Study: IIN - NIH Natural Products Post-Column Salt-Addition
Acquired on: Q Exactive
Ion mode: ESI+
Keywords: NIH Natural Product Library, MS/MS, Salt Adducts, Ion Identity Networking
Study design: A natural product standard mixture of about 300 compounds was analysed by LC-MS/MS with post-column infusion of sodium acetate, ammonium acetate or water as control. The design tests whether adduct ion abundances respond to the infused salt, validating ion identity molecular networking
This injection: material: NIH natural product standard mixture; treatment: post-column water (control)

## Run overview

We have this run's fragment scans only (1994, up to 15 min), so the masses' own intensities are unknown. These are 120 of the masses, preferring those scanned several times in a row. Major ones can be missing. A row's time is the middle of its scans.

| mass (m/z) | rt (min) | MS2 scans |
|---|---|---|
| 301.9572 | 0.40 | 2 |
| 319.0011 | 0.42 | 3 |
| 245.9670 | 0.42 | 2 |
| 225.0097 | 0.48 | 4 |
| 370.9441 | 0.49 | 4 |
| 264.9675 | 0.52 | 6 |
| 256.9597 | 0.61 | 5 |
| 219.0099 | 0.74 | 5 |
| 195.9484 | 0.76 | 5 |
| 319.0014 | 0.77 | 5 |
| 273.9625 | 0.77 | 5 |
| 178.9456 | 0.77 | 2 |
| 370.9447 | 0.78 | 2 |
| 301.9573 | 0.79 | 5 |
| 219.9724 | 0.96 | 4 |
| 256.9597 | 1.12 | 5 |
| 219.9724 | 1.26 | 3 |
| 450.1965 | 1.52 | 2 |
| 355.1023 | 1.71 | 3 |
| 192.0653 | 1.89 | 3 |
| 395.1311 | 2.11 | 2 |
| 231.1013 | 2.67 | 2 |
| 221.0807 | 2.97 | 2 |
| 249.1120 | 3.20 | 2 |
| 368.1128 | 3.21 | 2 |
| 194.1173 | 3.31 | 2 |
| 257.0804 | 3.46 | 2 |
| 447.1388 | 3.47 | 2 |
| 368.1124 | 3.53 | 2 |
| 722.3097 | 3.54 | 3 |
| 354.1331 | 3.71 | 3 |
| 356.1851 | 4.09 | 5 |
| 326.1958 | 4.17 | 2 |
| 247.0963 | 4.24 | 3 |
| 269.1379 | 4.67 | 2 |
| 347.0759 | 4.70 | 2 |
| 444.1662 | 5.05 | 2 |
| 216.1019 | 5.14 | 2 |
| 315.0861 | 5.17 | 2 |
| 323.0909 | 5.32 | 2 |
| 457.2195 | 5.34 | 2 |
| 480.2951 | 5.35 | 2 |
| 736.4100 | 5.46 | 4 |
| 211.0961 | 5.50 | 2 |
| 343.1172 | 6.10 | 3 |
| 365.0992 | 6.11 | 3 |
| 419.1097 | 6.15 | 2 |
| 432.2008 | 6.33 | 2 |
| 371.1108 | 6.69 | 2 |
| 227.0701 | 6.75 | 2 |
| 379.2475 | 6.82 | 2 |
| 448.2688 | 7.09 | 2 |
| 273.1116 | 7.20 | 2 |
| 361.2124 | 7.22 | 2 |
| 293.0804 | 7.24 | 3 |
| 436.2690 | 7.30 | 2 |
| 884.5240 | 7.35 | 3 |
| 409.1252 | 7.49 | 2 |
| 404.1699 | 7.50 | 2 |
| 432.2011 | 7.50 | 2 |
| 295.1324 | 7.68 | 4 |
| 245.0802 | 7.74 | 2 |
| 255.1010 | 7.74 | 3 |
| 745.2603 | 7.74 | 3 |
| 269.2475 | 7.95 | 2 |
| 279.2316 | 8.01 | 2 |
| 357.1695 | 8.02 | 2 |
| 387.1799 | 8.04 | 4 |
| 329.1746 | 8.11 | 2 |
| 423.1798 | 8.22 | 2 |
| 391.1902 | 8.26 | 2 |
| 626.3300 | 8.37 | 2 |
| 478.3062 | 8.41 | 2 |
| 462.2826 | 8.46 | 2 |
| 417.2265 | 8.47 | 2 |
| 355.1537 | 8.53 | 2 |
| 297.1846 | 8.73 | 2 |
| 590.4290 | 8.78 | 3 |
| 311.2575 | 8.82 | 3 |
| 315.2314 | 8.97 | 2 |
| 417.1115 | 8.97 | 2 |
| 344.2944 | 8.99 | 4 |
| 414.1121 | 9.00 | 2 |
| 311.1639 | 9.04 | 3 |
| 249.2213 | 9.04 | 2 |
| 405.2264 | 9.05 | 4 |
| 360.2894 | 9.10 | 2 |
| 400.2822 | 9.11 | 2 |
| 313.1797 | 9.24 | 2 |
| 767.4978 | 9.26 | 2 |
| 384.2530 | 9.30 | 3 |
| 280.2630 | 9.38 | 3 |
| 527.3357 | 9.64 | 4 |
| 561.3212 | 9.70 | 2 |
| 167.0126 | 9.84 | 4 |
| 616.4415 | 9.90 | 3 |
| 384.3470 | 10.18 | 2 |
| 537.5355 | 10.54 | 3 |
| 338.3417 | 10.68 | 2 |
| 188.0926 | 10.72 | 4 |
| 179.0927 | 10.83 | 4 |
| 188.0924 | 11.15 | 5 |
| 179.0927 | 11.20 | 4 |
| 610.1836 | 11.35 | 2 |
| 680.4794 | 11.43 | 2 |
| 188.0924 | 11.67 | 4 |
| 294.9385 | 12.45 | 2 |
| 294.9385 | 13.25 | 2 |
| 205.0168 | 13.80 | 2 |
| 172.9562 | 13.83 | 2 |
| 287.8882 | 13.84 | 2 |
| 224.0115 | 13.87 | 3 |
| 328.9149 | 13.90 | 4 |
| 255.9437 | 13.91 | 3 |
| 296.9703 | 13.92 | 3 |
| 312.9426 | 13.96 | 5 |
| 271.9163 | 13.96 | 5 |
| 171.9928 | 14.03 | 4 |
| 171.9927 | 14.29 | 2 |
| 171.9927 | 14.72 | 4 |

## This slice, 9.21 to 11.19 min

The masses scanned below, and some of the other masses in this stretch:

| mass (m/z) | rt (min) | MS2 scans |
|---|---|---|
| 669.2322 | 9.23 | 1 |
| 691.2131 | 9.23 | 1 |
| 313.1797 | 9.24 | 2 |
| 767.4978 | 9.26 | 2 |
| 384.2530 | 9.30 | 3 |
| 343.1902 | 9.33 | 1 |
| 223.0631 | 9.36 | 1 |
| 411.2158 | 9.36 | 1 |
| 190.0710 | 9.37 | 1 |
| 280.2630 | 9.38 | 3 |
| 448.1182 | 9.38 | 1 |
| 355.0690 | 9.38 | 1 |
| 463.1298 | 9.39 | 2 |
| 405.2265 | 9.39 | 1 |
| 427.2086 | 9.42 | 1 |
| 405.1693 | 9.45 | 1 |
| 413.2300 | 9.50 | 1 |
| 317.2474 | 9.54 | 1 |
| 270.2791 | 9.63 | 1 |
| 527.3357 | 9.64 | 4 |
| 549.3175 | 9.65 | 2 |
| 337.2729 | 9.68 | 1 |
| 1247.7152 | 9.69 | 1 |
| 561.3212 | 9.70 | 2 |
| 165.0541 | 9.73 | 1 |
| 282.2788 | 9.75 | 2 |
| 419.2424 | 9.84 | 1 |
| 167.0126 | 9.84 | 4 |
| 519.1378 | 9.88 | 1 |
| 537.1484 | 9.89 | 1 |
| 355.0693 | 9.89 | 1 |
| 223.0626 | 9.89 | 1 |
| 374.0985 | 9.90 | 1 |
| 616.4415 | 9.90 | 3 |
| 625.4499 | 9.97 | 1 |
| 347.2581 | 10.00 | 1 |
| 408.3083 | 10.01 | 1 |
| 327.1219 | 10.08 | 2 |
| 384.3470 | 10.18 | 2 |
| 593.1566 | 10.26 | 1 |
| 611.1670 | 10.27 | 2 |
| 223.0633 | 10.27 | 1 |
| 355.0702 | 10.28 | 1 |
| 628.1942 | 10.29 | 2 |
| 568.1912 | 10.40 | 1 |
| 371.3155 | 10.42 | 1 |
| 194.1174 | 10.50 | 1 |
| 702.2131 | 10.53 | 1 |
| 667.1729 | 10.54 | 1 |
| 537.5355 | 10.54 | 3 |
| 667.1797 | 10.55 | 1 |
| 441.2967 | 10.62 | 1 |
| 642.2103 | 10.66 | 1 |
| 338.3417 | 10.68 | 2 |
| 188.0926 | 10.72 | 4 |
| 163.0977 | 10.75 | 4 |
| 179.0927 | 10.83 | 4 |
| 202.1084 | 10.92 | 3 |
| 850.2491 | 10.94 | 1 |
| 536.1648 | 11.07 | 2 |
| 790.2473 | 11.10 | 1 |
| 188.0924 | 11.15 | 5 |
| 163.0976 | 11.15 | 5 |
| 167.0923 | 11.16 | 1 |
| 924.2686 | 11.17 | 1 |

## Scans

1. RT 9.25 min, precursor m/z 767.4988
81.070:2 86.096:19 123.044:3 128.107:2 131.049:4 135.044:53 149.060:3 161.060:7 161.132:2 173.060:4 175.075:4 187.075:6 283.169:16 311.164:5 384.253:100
The ion is C48H67N2O6+. Class: Benzodioxoles.
Fragment ions:
  86.096 C5H12N+
  135.044 C8H7O2+
  161.060 C10H9O2+
  173.060 C11H9O2+
  175.075 C11H11O2+
  187.075 C12H11O2+
  283.169 C19H23O2+
  311.164 C20H23O3+
  384.253 C24H34NO3+

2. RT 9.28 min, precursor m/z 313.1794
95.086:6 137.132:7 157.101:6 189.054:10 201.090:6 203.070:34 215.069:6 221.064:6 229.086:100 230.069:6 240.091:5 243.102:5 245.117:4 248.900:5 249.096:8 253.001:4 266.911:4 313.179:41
Ion C20H25O3+, likely [M+H]+ of C20H24O3; structure open.
Fragment ions:
  95.086 C7H11+
  137.132 C10H17+
  157.101 C12H13+
  189.054 C11H9O3+
  201.090 C13H13O2+
  203.070 C12H11O3+
  215.069 C13H11O3+ (C7H14 lost)
  229.086 C14H13O3+ (C6H12 lost)
  243.102 C15H15O3+ (C5H10 lost)
  245.117 C15H17O3+ (C5H8 lost)
  313.179 C20H25O3+ (precursor)
Candidates for C20H24O3 [M+H]+, with the chance of each:
  CC(C)=CCCC1(C)c2c(c3c(C)cccc3oc2=O)OC1C, p=0.27
  C=CC1(C)CC(CC(C)C)Oc2c1c(=O)oc1cccc(C)c21 (in silico), p=0.03
  something else, p=0.70

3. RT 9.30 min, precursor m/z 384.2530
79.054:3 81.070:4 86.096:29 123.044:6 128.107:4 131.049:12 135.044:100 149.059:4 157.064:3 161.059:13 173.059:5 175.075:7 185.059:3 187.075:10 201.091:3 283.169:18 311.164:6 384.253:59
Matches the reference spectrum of guineensine. Formula C24H33NO3, ion [M+H]+, structure CC(C)CNC(=O)C=CC=CCCCCCCC=Cc1ccc2c(c1)OCO2. Branching and double-bond position are not determined by this spectrum. Class: Organoheterocyclic compounds > Benzodioxoles.
Fragment ions:
  81.070 C6H9+
  86.096 C5H12N+
  123.044 C7H7O2+
  128.107 C7H14NO+
  131.049 C9H7O+
  135.044 C8H7O2+
  149.059 C9H9O2+
  161.059 C10H9O2+
  173.059 C11H9O2+
  175.075 C11H11O2+
  185.059 C12H9O2+
  187.075 C12H11O2+
  201.091 C13H13O2+
  283.169 C19H23O2+
  311.164 C20H23O3+ (C4H11N lost)
  384.253 C24H34NO3+ (precursor)

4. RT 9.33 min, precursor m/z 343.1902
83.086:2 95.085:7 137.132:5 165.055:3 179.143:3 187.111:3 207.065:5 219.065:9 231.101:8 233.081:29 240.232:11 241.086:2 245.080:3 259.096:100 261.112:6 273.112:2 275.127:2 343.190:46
Ion C21H27O4+, likely [M+H]+ of C21H26O4; structure open.
Fragment ions:
  95.085 C7H11+
  137.132 C10H17+
  207.065 C11H11O4+
  219.065 C12H11O4+
  231.101 C14H15O3+
  233.081 C13H13O4+
  259.096 C15H15O4+ (C6H12 lost)
  261.112 C15H17O4+ (C6H10 lost)
  343.190 C21H27O4+ (precursor)
Candidates for C21H26O4 [M+H]+, with the chance of each:
  COc1cc(C)c2c3c(c(=O)oc2c1)C(C)(CCC=C(C)C)C(C)O3 (in silico), p=0.18
  C=CC(C)(CCC=C(C)C)c1c(OC)cc(OC)c2ccc(=O)oc12 (in silico), p=0.03
  something else, p=0.79

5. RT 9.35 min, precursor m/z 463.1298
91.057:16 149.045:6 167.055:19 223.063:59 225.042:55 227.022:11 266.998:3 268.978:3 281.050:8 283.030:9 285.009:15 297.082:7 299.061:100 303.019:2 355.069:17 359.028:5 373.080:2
Likely siloxane background ion.

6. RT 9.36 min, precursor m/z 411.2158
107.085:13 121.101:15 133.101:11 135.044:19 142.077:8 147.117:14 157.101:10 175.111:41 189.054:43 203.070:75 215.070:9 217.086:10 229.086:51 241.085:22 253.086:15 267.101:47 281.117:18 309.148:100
Ion formula probably C25H31O5+.
Fragment ions:
  107.085 C8H11+
  121.101 C9H13+
  133.101 C10H13+
  135.044 C8H7O2+
  147.117 C11H15+
  157.101 C12H13+
  175.111 C12H15O+
  189.054 C11H9O3+
  203.070 C12H11O3+
  215.070 C13H11O3+
  217.086 C13H13O3+
  229.086 C14H13O3+
  241.085 C15H13O3+
  253.086 C16H13O3+
  267.101 C17H15O3+
  281.117 C18H17O3+
  309.148 C20H21O3+

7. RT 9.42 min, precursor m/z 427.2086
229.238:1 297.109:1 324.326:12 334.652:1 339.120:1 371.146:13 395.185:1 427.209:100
Ion C23H32NaO6+, likely [M+Na]+ of C23H32O6; structure open.
Fragment ions:
  297.109 C16H18NaO4+
  339.120 C18H20NaO5+ (C5H12O lost)
  371.146 C19H24NaO6+ (C4H8 lost)
  427.209 C23H32NaO6+ (precursor)

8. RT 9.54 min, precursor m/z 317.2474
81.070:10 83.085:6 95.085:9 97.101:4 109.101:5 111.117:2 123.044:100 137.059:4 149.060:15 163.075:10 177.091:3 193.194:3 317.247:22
The ion is C21H33O2+.
Fragment ions:
  81.070 C6H9+
  83.085 C6H11+
  95.085 C7H11+
  97.101 C7H13+
  109.101 C8H13+
  123.044 C7H7O2+
  137.059 C8H9O2+
  149.060 C9H9O2+
  163.075 C10H11O2+
  317.247 C21H33O2+ (precursor)

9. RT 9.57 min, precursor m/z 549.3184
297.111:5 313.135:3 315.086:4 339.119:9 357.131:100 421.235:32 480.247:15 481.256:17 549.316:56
[M+Na]+ of C32H46O6; a weak lead is C=C(C)C(CC=C(C)C)CC1(CC=C(C)C)C(=O)C2=C(OC(C)C(C)C2=O)C(C(CCC)CC(=O)O)=C1O or something close to it.
Fragment ions:
  339.119 C18H20NaO5+
  357.131 C18H22NaO6+
  421.235 C25H34NaO4+
  480.247 C27H37NaO6+•
  481.256 C27H38NaO6+ (C5H8 lost)
  549.316 C32H46NaO6+ (precursor)
Candidates for C32H46O6 [M+Na]+, with the chance of each:
  C=C(C)C(CC=C(C)C)CC1(CC=C(C)C)C(=O)C2=C(OC(C)C(C)C2=O)C(C(CCC)CC(=O)O)=C1O, p=0.24
  C=C(C)CCC1(CC2CC(C(=C)C)C2(C)C)C(=O)C2=C(OC(C)C(C)C2=O)C(C(CCC)CC(=O)O)=C1O, p=0.20
  C=C(C)C1C(CC2(CC=C(C)C)C(=O)C(C(CCC)CC(=O)O)=C3OC(C)(C)CC(=O)C3=C2O)CC1(C)C, p=0.07
  C=C(C)CCC(CC1(CC=C(C)C)C(=O)C(C(CCC)CC(=O)O)=C(O)C2=C1OC(C)C(C)C2=O)C(=C)C, p=0.06
  something else, p=0.43

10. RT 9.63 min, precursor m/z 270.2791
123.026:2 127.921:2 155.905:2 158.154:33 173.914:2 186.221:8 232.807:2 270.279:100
The ion is C17H36NO+.
Fragment ions:
  158.154 C9H20NO+
  186.221 C12H28N+ (C5H8O lost)
  270.279 C17H36NO+ (precursor)

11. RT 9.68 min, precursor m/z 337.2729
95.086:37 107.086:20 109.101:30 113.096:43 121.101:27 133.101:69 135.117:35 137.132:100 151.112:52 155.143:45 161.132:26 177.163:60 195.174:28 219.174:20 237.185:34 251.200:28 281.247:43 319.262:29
The ion is C21H37O3+.
Fragment ions:
  95.086 C7H11+
  107.086 C8H11+
  109.101 C8H13+
  113.096 C7H13O+
  121.101 C9H13+
  133.101 C10H13+
  135.117 C10H15+
  137.132 C10H17+
  151.112 C10H15O+
  155.143 C10H19O+
  161.132 C12H17+
  177.163 C13H21+
  195.174 C13H23O+
  219.174 C15H23O+
  237.185 C15H25O2+
  251.200 C16H27O2+ (C5H10O lost)
  281.247 C18H33O2+ (C3H4O lost)
  319.262 C21H35O2+ (H2O lost)

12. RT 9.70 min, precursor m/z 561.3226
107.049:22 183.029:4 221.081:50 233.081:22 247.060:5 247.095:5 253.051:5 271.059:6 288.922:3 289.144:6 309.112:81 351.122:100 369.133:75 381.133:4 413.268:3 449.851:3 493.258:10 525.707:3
Ion C35H45O6+, likely [M+H]+ of C35H44O6; structure open. Class: Phenylpropanoic acids.
Fragment ions:
  107.049 C7H7O+
  183.029 C8H7O5+
  221.081 C12H13O4+
  233.081 C13H13O4+
  247.060 C13H11O5+
  271.059 C15H11O5+
  289.144 C17H21O4+
  309.112 C19H17O4+
  351.122 C21H19O5+
  369.133 C21H21O6+
  381.133 C22H21O6+
  493.258 C30H37O6+ (C5H8 lost)
Candidates for C35H44O6 [M+H]+, with the chance of each:
  Brasiliensophyllic acid b, C=C(C)C1CC(CC2(CC=C(C)C)C(=O)C3=C(OC(C)C(C)C3=O)C(C(CC(=O)O)c3ccccc3)=C2O)C1(C)C, p=0.29
  C=C(C)C(CC=C(C)C)CC1(CC=C(C)C)C(=O)C(C(CC(=O)O)c2ccccc2)=C(O)C2=C1OC(C)C(C)C2=O, p=0.22
  something else, p=0.49

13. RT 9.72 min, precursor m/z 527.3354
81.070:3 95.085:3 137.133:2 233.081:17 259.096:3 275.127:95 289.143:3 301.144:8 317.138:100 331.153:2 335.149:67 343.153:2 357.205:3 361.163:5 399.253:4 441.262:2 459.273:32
Elutes with scan 9, and together they fit one molecule, C32H46O6, as [M+Na]+ there and [M+H]+ here. The ion is then C32H47O6+.
Fragment ions:
  233.081 C13H13O4+
  275.127 C16H19O4+
  301.144 C18H21O4+
  317.138 C18H21O5+
  335.149 C18H23O6+
  459.273 C27H39O6+ (C5H8 lost)
Candidates for C32H46O6 [M+H]+, with the chance of each:
  C=C(C)C(CC=C(C)C)CC1(CC=C(C)C)C(=O)C2=C(OC(C)C(C)C2=O)C(C(CCC)CC(=O)O)=C1O, p=0.45
  Inophylloidic acid, C=C(C)CCC1(CC2CC(C(=C)C)C2(C)C)C(=O)C(C(CCC)CC(=O)O)=C2OC(C)C(C)C(=O)C2=C1O, p=0.14
  C=C(C)CCC(CC1(CC=C(C)C)C(=O)C(C(CCC)CC(=O)O)=C(O)C2=C1OC(C)C(C)C2=O)C(=C)C, p=0.12
  something else, p=0.29

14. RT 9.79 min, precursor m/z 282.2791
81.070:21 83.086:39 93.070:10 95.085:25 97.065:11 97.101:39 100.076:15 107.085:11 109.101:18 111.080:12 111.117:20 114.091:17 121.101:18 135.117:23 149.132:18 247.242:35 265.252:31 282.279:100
[M+H]+ of FA 18:1 amide, C18H35NO; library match, given at the level the spectrum supports. Double-bond position and branching are not determined. (fatty acid amide).
Fragment ions:
  81.070 C6H9+
  83.086 C6H11+
  93.070 C7H9+
  95.085 C7H11+
  97.065 C6H9O+
  97.101 C7H13+
  100.076 C5H10NO+
  107.085 C8H11+
  109.101 C8H13+
  111.080 C7H11O+
  111.117 C8H15+
  114.091 C6H12NO+
  121.101 C9H13+
  135.117 C10H15+
  149.132 C11H17+
  247.242 C18H31+ (H2O + NH3 lost)
  265.252 C18H33O+ (NH3 lost)
  282.279 C18H36NO+ (precursor)

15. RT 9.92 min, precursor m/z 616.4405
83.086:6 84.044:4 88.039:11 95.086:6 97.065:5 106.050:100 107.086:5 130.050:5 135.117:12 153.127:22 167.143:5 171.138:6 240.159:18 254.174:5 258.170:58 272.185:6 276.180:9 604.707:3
Ion C33H62NO9+, likely [M+H]+ of C33H61NO9; structure open. Class: Carboxylic acids and derivatives.
Fragment ions:
  83.086 C6H11+
  84.044 C4H6NO+
  88.039 C3H6NO2+
  95.086 C7H11+
  97.065 C6H9O+
  106.050 C3H8NO3+
  107.086 C8H11+
  130.050 C5H8NO3+
  135.117 C10H15+
  153.127 C10H17O+
  167.143 C11H19O+
  171.138 C10H19O2+
  240.159 C13H22NO3+
  254.174 C14H24NO3+
  258.170 C13H24NO4+
  272.185 C14H26NO4+
  276.180 C13H26NO5+
Candidates for C33H61NO9 [M+H]+, with the chance of each:
  CC(C)CCCCC(O)CC(=O)OC(CCCCC(C)C)CC(=O)OC(CCCCC(C)C)CC(=O)NC(CO)C(=O)O (in silico), p=0.18
  CCCCCCCC(O)CC(=O)OC(CCCCCCC)CC(=O)OC(CCCCCCC)CC(=O)NC(CO)C(=O)O (in silico), p=0.06
  something else, p=0.76

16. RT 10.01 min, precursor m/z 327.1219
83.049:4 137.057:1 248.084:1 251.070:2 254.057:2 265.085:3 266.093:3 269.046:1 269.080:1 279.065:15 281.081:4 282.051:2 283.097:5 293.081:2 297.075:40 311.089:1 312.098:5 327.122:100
The ion is C19H19O5+.
Fragment ions:
  83.049 C5H7O+
  251.070 C16H11O3+ (C3H8O2 lost)
  265.085 C17H13O3+ (C2H6O2 lost)
  279.065 C17H11O4+
  281.081 C17H13O4+ (C2H6O lost)
  283.097 C17H15O4+ (C2H4O lost)
  293.081 C18H13O4+
  297.075 C17H13O5+ (C2H6 lost)
  312.098 C18H16O5+•
  327.122 C19H19O5+ (precursor)

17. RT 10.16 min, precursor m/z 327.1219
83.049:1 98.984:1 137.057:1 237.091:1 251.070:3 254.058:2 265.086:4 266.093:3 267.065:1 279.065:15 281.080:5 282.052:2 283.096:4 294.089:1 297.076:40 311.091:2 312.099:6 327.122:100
The ion is C19H19O5+.
Fragment ions:
  251.070 C16H11O3+ (C3H8O2 lost)
  265.086 C17H13O3+ (C2H6O2 lost)
  279.065 C17H11O4+
  281.080 C17H13O4+ (C2H6O lost)
  283.096 C17H15O4+ (C2H4O lost)
  297.076 C17H13O5+ (C2H6 lost)
  311.091 C18H15O5+ (CH4 lost)
  312.099 C18H16O5+•
  327.122 C19H19O5+ (precursor)

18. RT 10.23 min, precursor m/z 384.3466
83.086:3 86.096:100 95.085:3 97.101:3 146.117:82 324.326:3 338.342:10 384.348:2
Ion C23H46NO3+, likely [M+H]+ of C23H45NO3; structure open.
Fragment ions:
  86.096 C5H12N+
  146.117 C7H16NO2+
  338.342 C22H44NO+ (CH2O2 lost)
  384.348 C23H46NO3+ (precursor)

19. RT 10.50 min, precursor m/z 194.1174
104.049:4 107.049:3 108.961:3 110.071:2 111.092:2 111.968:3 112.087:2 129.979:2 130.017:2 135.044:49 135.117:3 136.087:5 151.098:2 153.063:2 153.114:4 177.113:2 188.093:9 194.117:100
The ion is C11H16NO2+.
Fragment ions:
  104.049 C7H6N+ (C4H10O2 lost)
  107.049 C7H7O+ (C4H9NO lost)
  135.044 C8H7O2+ (C3H9N lost)
  135.117 C10H15+ (CHNO2 lost)
  194.117 C11H16NO2+ (precursor)

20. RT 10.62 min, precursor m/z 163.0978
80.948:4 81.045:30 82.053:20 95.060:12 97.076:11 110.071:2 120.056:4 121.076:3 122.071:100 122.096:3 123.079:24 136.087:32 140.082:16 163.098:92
The ion is C8H11N4+.
Fragment ions:
  81.045 C4H5N2+ (C4H6N2 lost)
  95.060 C5H7N2+ (C3H4N2 lost)
  97.076 C5H9N2+ (C3H2N2 lost)
  122.071 C6H8N3+ (C2H3N lost)
  123.079 C6H9N3+•
  136.087 C7H10N3+ (HCN lost)
  163.098 C8H11N4+ (precursor)

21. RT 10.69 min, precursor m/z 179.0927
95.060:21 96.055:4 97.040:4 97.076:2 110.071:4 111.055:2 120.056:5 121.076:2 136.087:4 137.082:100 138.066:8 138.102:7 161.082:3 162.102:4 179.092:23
The ion is C8H11N4O+.
Fragment ions:
  95.060 C5H7N2+ (C3H4N2O lost)
  96.055 C4H6N3+ (C4H5NO lost)
  110.071 C5H8N3+ (C3H3NO lost)
  120.056 C6H6N3+ (C2H5NO lost)
  136.087 C7H10N3+ (HNCO lost)
  137.082 C6H9N4+ (C2H2O lost)
  138.066 C6H8N3O+ (C2H3N lost)
  179.092 C8H11N4O+ (precursor)

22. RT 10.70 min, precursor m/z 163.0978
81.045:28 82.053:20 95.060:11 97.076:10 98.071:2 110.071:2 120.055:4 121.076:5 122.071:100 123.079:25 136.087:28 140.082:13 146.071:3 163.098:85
The ion is C8H11N4+.
Fragment ions:
  81.045 C4H5N2+ (C4H6N2 lost)
  95.060 C5H7N2+ (C3H4N2 lost)
  97.076 C5H9N2+ (C3H2N2 lost)
  121.076 C7H9N2+ (CH2N2 lost)
  122.071 C6H8N3+ (C2H3N lost)
  123.079 C6H9N3+•
  136.087 C7H10N3+ (HCN lost)
  163.098 C8H11N4+ (precursor)

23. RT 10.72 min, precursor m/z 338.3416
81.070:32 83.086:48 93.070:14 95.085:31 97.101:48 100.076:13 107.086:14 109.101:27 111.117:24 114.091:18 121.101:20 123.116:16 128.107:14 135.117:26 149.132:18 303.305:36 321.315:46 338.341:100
Ion C22H44NO+, likely [M+H]+ of C22H43NO; structure open. Class: Fatty Acyls.
Fragment ions:
  81.070 C6H9+
  83.086 C6H11+
  93.070 C7H9+
  95.085 C7H11+
  97.101 C7H13+
  100.076 C5H10NO+
  107.086 C8H11+
  109.101 C8H13+
  111.117 C8H15+
  114.091 C6H12NO+
  121.101 C9H13+
  123.116 C9H15+
  128.107 C7H14NO+
  135.117 C10H15+
  149.132 C11H17+
  303.305 C22H39+ (H2O + NH3 lost)
  321.315 C22H41O+ (NH3 lost)
  338.341 C22H44NO+ (precursor)

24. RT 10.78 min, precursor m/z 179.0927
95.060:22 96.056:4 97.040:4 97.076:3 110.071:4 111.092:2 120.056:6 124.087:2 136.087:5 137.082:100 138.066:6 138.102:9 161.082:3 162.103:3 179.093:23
The ion is C8H11N4O+.
Fragment ions:
  95.060 C5H7N2+ (C3H4N2O lost)
  97.040 C4H5N2O+ (C4H6N2 lost)
  110.071 C5H8N3+ (C3H3NO lost)
  120.056 C6H6N3+ (C2H5NO lost)
  136.087 C7H10N3+ (HNCO lost)
  137.082 C6H9N4+ (C2H2O lost)
  138.066 C6H8N3O+ (C2H3N lost)
  179.093 C8H11N4O+ (precursor)

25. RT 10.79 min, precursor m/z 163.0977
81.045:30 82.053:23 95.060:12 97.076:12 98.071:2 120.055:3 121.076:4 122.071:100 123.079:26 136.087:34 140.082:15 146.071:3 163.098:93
The ion is C8H11N4+.
Fragment ions:
  81.045 C4H5N2+ (C4H6N2 lost)
  95.060 C5H7N2+ (C3H4N2 lost)
  97.076 C5H9N2+ (C3H2N2 lost)
  122.071 C6H8N3+ (C2H3N lost)
  123.079 C6H9N3+•
  136.087 C7H10N3+ (HCN lost)
  163.098 C8H11N4+ (precursor)

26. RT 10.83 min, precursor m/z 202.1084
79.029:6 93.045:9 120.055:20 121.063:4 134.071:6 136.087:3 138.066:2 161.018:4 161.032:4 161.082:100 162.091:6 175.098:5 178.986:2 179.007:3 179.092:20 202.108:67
The ion is C10H12N5+.
Fragment ions:
  79.029 C4H3N2+
  93.045 C5H5N2+
  120.055 C6H6N3+ (C4H6N2 lost)
  134.071 C7H8N3+ (C3H4N2 lost)
  161.082 C8H9N4+ (C2H3N lost)
  175.098 C9H11N4+ (HCN lost)
  202.108 C10H12N5+ (precursor)

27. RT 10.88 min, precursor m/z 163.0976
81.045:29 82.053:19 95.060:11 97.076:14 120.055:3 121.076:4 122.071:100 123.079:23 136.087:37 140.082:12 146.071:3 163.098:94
The ion is C8H11N4+.
Fragment ions:
  81.045 C4H5N2+ (C4H6N2 lost)
  95.060 C5H7N2+ (C3H4N2 lost)
  97.076 C5H9N2+ (C3H2N2 lost)
  122.071 C6H8N3+ (C2H3N lost)
  123.079 C6H9N3+•
  136.087 C7H10N3+ (HCN lost)
  163.098 C8H11N4+ (precursor)

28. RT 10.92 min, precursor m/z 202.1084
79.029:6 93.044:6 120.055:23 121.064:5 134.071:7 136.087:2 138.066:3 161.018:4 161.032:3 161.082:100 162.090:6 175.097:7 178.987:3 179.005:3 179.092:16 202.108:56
The ion is C10H12N5+.
Fragment ions:
  79.029 C4H3N2+
  93.044 C5H5N2+
  120.055 C6H6N3+ (C4H6N2 lost)
  134.071 C7H8N3+ (C3H4N2 lost)
  161.082 C8H9N4+ (C2H3N lost)
  175.097 C9H11N4+ (HCN lost)
  202.108 C10H12N5+ (precursor)

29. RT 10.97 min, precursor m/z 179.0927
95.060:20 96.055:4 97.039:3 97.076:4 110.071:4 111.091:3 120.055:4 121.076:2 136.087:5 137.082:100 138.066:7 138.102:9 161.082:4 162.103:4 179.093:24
The ion is C8H11N4O+.
Fragment ions:
  95.060 C5H7N2+ (C3H4N2O lost)
  96.055 C4H6N3+ (C4H5NO lost)
  110.071 C5H8N3+ (C3H3NO lost)
  120.055 C6H6N3+ (C2H5NO lost)
  136.087 C7H10N3+ (HNCO lost)
  137.082 C6H9N4+ (C2H2O lost)
  138.066 C6H8N3O+ (C2H3N lost)
  161.082 C8H9N4+ (H2O lost)
  179.093 C8H11N4O+ (precursor)

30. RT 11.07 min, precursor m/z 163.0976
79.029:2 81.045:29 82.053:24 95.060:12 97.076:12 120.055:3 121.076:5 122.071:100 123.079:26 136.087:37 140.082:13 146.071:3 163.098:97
The ion is C8H11N4+.
Fragment ions:
  81.045 C4H5N2+ (C4H6N2 lost)
  95.060 C5H7N2+ (C3H4N2 lost)
  97.076 C5H9N2+ (C3H2N2 lost)
  121.076 C7H9N2+ (CH2N2 lost)
  122.071 C6H8N3+ (C2H3N lost)
  123.079 C6H9N3+•
  136.087 C7H10N3+ (HCN lost)
  163.098 C8H11N4+ (precursor)

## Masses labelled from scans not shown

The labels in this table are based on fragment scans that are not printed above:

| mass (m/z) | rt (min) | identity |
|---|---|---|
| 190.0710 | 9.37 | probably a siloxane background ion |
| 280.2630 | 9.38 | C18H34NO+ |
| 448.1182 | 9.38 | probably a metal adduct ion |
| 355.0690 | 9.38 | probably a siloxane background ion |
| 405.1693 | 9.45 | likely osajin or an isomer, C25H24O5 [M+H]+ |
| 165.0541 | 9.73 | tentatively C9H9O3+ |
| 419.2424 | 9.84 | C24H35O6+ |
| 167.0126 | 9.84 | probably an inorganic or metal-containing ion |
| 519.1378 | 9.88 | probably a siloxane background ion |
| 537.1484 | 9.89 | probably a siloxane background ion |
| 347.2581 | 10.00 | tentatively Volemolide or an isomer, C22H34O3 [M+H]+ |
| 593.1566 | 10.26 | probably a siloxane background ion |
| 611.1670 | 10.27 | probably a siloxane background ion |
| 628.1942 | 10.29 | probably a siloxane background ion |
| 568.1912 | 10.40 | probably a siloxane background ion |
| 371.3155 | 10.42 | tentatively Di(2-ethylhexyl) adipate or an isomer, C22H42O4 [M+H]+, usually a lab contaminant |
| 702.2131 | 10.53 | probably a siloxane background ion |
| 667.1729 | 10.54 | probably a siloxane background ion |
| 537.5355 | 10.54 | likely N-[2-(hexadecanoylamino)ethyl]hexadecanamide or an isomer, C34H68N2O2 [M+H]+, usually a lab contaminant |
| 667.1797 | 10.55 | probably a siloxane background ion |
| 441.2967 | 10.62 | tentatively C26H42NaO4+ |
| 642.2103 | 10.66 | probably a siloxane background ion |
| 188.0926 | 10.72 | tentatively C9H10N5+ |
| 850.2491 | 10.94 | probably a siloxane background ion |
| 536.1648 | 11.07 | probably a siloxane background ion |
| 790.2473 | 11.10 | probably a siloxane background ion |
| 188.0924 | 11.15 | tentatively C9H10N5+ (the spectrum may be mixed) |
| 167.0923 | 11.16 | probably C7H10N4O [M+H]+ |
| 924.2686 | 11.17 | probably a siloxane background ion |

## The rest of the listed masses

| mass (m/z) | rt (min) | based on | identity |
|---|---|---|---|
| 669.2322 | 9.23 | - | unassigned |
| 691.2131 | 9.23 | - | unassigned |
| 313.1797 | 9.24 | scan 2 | probably C20H24O3 [M+H]+ |
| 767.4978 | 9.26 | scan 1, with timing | probably [2M+H]+ of the molecule that gives 384.2530 (putatively guineensine or an isomer) |
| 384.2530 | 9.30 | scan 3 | putatively guineensine or an isomer, C24H33NO3 [M+H]+ |
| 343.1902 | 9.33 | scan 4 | probably C21H26O4 [M+H]+ |
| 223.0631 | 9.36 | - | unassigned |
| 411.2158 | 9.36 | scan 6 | tentatively C25H31O5+ |
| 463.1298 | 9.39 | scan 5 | probably a siloxane background ion |
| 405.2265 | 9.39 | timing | probably [M+H]+ of the molecule that gives 427.2086 (C23H32O6) |
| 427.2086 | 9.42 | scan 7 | probably C23H32O6 [M+Na]+ |
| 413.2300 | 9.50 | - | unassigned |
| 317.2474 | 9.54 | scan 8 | C21H33O2+ |
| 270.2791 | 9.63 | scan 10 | C17H36NO+ |
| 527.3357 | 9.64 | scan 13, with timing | probably [M+H]+ of the molecule that gives 549.3175 (C32H46O6) |
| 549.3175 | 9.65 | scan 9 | tentatively C=C(C)C(CC=C(C)C)CC1(CC=C(C)C)C(=O)C2=C(OC(C)C(C)C2=O)C(C(CCC)CC(=O)O)=C1O or an isomer, C32H46O6 [M+Na]+ |
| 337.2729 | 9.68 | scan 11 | C21H37O3+ |
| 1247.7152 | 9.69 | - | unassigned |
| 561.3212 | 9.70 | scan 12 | probably C35H44O6 [M+H]+ |
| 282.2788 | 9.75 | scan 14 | putatively FA 18:1 amide, C18H35NO [M+H]+, usually a lab contaminant |
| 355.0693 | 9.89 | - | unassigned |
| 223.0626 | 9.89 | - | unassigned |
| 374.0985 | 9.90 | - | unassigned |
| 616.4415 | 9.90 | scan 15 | probably C33H61NO9 [M+H]+ |
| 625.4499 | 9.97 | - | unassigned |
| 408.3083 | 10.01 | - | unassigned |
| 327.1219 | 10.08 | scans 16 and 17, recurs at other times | C19H19O5+ (perhaps background, or a peak's tail) |
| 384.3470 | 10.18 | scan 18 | probably C23H45NO3 [M+H]+ |
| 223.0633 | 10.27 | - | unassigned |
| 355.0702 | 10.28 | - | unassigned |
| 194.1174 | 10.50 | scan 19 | C11H16NO2+ |
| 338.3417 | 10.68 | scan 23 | probably C22H43NO [M+H]+ |
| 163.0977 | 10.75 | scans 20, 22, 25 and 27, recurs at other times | C8H11N4+ (perhaps background, or a peak's tail) |
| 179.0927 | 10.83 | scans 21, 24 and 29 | C8H11N4O+ |
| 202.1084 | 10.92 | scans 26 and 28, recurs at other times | C10H12N5+ (perhaps background, or a peak's tail) |
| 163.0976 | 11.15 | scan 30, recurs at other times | C8H11N4+ (perhaps background, or a peak's tail) |

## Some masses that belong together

- At 9.30 min, 2 masses probably come from one molecule, putatively guineensine or an isomer (C24H33NO3): 384.2530 [M+H]+ and 767.4978 [2M+H]+.
- At 9.42 min, 2 masses probably come from one molecule, C23H32O6: 427.2086 [M+Na]+ and 405.2265 [M+H]+.
- At 9.65 min, 2 masses probably come from one molecule, tentatively C=C(C)C(CC=C(C)C)CC1(CC=C(C)C)C(=O)C2=C(OC(C)C(C)C2=O)C(C(CCC)CC(=O)O)=C1O or an isomer (C32H46O6): 549.3175 [M+Na]+ and 527.3357 [M+H]+.